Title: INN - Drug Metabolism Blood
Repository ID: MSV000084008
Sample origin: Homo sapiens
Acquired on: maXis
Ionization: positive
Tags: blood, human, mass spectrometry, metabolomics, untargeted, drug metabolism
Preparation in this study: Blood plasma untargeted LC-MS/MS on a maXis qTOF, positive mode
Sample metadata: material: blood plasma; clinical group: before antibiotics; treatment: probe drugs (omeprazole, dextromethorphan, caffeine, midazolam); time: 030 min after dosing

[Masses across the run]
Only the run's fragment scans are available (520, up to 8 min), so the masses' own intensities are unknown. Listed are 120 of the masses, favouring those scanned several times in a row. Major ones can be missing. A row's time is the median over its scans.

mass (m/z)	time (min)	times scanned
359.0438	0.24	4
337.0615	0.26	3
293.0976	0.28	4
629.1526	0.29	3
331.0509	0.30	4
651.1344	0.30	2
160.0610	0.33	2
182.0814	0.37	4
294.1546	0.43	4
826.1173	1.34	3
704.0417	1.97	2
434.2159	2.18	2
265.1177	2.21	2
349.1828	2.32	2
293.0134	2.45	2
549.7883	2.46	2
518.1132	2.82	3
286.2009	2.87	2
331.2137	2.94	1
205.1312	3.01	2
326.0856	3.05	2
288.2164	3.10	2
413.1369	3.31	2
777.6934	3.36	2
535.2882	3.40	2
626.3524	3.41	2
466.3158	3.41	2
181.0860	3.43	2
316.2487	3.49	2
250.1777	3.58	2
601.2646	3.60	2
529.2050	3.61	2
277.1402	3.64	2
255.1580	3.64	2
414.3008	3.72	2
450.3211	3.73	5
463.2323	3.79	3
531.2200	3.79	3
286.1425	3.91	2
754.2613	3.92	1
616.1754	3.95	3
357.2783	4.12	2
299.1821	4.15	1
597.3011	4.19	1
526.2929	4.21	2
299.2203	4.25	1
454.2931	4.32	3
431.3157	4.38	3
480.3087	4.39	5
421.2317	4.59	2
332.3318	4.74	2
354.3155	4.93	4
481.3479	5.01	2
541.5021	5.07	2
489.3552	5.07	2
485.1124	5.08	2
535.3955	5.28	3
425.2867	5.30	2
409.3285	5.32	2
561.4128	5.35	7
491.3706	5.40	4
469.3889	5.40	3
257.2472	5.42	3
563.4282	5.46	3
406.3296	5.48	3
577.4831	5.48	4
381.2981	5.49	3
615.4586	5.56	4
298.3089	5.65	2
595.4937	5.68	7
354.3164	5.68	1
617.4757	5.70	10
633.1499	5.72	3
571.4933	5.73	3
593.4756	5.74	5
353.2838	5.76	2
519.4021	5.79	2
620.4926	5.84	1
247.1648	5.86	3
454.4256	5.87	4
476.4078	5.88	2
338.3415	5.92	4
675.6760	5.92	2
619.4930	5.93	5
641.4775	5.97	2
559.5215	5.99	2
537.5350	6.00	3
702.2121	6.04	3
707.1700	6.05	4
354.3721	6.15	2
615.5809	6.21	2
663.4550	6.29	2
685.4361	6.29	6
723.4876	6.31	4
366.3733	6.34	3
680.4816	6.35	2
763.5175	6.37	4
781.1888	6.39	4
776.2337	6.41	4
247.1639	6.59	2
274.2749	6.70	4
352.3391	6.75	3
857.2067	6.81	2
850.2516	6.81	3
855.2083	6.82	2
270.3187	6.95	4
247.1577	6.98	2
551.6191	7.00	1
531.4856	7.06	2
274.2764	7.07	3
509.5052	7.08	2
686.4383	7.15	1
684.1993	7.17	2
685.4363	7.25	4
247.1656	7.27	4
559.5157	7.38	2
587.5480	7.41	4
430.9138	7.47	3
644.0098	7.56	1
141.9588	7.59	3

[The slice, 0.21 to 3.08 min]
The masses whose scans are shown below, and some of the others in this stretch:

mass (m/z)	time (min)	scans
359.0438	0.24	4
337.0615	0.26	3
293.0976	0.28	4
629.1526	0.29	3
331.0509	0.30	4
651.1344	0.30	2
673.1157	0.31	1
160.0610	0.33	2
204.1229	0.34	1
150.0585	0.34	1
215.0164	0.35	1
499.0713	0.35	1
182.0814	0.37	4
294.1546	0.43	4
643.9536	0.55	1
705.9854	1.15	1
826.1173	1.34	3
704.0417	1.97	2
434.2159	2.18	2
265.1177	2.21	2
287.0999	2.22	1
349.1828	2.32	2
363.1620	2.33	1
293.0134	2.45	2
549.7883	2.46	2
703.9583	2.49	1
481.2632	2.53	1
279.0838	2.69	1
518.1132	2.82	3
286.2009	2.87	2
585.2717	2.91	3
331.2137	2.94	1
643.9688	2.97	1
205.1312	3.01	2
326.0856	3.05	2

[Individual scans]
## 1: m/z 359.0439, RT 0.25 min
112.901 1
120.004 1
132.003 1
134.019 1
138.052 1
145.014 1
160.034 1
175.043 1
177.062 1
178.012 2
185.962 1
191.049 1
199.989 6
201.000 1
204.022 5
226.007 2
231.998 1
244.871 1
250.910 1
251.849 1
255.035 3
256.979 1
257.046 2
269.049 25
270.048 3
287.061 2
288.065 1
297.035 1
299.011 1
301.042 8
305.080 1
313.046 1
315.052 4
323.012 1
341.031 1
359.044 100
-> Formula candidates: C15H11N4O5S+ 0.35. Mass differences fit CO2 to 315.052.

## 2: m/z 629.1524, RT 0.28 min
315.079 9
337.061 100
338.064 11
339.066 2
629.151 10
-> Formula candidates: C30H29O15+ 0.25.

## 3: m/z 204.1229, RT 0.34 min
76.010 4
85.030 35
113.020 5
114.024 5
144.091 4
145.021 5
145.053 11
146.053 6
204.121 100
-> [M]+ of C9H18NO4; best candidate, uncertain: Acetylcarnitine, CC(=O)OC(CC(=O)O)C[N+](C)(C)C.

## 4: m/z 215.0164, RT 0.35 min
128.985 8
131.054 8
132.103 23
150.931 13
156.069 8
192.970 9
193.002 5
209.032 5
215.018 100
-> Tentative composition C6H8NaO7+. A better scan would help confirm this.

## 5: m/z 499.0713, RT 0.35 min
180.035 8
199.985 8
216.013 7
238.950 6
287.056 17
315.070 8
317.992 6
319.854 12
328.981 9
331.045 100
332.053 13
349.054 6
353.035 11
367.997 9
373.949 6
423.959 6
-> Formula candidates: C14H20N4O14P+ 0.17.

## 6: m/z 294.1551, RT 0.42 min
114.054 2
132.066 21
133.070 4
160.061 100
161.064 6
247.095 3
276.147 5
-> Likely formula C12H23NO7 ([M+H]+, ion C12H24NO7+). Class: Carboxylic acids and derivatives.
Peaks:
  m/z 276.147 C12H22NO6+ loss of H2O
  m/z 160.061 C6H10NO4+ loss of C6H14O3
  m/z 132.066 C5H10NO3+ loss of C7H14O4

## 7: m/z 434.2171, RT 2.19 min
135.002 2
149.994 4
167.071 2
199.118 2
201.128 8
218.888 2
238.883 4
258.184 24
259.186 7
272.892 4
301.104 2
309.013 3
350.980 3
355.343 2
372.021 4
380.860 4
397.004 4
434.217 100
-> Tentative composition C23H32NO7+. A better scan would help confirm this.
Peaks:
  m/z 434.217 C23H32NO7+ (precursor)
  m/z 301.104 C17H17O5+ loss of C6H15NO2
  m/z 258.184 C17H24NO+ loss of C6H8O6
  m/z 201.128 C14H17O+
  m/z 167.071 C9H11O3+
Ranked candidates for C23H31NO7 [M+H]+:
  dextrorphan O-glucuronide, CN1CCC23CCCCC2C1Cc1ccc(OC2OC(C(=O)O)C(O)C(O)C2O)cc13, p=0.24
  CN1CCC23CCC1CC2CCc1ccc(OC2OC(C(=O)O)C(O)C(O)C2O)cc13, p=0.03
  something else, p=0.73

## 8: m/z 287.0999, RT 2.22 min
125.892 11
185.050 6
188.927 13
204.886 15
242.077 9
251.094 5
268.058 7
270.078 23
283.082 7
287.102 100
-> Composition C13H16N2NaO4+; not identified further. A better scan would help confirm this.

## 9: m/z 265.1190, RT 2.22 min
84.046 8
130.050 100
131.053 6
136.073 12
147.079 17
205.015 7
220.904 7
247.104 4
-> Best structure, with high confidence: Phenylacetylglutamine, NC(=O)CCC(NC(=O)Cc1ccccc1)C(=O)O (C13H16N2O4, [M+H]+). Class: Carboxylic acids and derivatives.
Peaks:
  m/z 147.079 C10H11O+ loss of C3H6N2O3
  m/z 130.050 C5H8NO3+ (piece *C(CCC(N)=O)C(=O)O)
  m/z 84.046 C4H6NO+ loss of C9H11NO3
Ranked candidates for C13H16N2O4 [M+H]+:
  Phenylacetylglutamine, NC(=O)CCC(NC(=O)Cc1ccccc1)C(=O)O, p=0.92
  something else, p=0.08

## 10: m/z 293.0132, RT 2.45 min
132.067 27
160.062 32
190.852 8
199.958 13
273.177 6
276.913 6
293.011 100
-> [M+Na]+ of C9H10N4O2S2, probably sulfamethizole, Cc1nnc(NS(=O)(=O)c2ccc(N)cc2)s1. Another ion of the same compound would help confirm this.

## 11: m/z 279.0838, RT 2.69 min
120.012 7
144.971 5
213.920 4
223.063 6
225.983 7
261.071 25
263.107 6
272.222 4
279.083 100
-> Tentative composition C12H16NaO6+. A better scan would help confirm this.

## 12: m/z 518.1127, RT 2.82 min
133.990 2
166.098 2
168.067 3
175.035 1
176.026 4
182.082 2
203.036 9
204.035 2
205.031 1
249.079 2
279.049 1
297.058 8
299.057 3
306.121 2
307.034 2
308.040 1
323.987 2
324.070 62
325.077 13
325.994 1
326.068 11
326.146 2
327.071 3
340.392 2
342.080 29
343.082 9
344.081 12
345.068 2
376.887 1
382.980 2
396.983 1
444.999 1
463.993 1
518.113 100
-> [M+H]+ of C24H21ClFN3O7; a weak lead is 1-hydroxymidazolam beta-glucuronide, O=C(O)C1OC(OCc2ncc3n2-c2ccc(Cl)cc2C(c2ccccc2F)=NC3)C(O)C(O)C1O or something close to it. Class: Benzodiazepines.
Peaks:
  m/z 518.113 C24H22ClFN3O7+ (precursor)
  m/z 342.080 C18H14ClFN3O+ loss of C6H8O6

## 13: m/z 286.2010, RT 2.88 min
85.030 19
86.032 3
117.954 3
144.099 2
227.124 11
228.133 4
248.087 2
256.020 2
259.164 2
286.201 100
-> Composition C15H28NO4+; not identified further. A better scan would help confirm this.

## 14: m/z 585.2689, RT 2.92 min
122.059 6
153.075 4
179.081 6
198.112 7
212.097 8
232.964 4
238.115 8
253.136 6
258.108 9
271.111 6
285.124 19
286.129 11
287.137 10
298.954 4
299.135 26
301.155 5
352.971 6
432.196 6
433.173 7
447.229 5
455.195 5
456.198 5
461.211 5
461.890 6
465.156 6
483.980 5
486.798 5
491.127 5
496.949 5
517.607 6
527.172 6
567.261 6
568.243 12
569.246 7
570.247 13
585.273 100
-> Tentative composition C33H37N4O6+. Class: Tetrapyrroles and derivatives.
Peaks:
  m/z 585.273 C33H37N4O6+ (precursor)
  m/z 569.246 C32H33N4O6+ loss of CH4
  m/z 568.243 C33H34N3O6+ loss of NH3
  m/z 567.261 C33H35N4O5+ loss of H2O
  m/z 456.198 C32H26NO2+
  m/z 433.173 C25H25N2O5+ loss of C8H12N2O
  m/z 301.155 C17H21N2O3+
  m/z 299.135 C12H19N4O5+
  m/z 286.129 C13H20NO6+
  m/z 285.124 C16H17N2O3+
  m/z 258.108 C10H16N3O5+
  m/z 253.136 C16H17N2O+
  m/z 198.112 C10H16NO3+
  m/z 179.081 C9H11N2O2+
  m/z 122.059 C7H8NO+

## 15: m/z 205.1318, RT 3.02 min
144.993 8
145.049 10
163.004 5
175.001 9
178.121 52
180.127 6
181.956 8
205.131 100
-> Composition C10H18N2NaO+; not identified further. A better scan would help confirm this.
Peaks:
  m/z 205.131 C10H18N2NaO+ (precursor)
  m/z 178.121 C9H17NNaO+ loss of HCN

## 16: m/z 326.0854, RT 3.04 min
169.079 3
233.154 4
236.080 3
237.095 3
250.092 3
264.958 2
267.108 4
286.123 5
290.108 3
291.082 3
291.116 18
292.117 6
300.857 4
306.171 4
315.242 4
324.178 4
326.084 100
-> [M+H]+ of C18H13ClFN3; best candidate, uncertain: Midazolam, Cc1ncc2n1-c1ccc(Cl)cc1C(c1ccccc1F)=NC2.

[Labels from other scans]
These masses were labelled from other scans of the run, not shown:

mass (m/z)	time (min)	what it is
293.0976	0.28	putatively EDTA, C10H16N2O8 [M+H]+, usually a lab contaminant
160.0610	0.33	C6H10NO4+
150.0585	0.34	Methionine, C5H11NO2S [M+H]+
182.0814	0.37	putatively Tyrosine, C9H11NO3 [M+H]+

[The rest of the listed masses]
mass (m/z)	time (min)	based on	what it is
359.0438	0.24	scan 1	unknown
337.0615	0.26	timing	probably [M+2Na-H]+ of the molecule that gives 293.0976 (putatively EDTA), usually a lab contaminant
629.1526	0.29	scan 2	unknown
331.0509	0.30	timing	probably [M+K]+ of the molecule that gives 293.0976 (putatively EDTA), usually a lab contaminant
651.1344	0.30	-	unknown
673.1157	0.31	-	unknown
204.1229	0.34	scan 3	tentatively Acetylcarnitine, C9H18NO4 [M]+
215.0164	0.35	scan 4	tentatively C6H8NaO7+
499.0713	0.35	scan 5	unknown
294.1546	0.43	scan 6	probably C12H23NO7 [M+H]+
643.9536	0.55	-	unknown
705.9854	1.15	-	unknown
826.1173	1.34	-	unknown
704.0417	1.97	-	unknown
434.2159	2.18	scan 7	tentatively C23H32NO7+
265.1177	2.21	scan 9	Phenylacetylglutamine, C13H16N2O4 [M+H]+
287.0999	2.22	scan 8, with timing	probably [M+Na]+ of the molecule that gives 265.1177 (Phenylacetylglutamine)
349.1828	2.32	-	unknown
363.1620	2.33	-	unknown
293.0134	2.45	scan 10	likely sulfamethizole, C9H10N4O2S2 [M+Na]+, often an added standard
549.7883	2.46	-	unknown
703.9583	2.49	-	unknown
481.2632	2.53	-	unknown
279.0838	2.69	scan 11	tentatively C12H16NaO6+
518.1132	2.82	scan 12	tentatively 1-hydroxymidazolam beta-glucuronide or an isomer, C24H21ClFN3O7 [M+H]+
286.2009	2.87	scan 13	probably C15H28NO4+
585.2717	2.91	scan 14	tentatively C33H37N4O6+
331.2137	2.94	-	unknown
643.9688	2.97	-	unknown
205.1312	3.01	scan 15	probably C10H18N2NaO+
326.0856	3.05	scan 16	tentatively Midazolam, C18H13ClFN3 [M+H]+

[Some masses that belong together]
- At 0.28 min, 3 masses probably come from one molecule, putatively EDTA (C10H16N2O8), usually a lab contaminant: 293.0976 [M+H]+, 331.0509 [M+K]+ and 337.0615 [M+2Na-H]+.
- At 2.21 min, 2 masses probably come from one molecule, Phenylacetylglutamine (C13H16N2O4): 265.1177 [M+H]+ and 287.0999 [M+Na]+.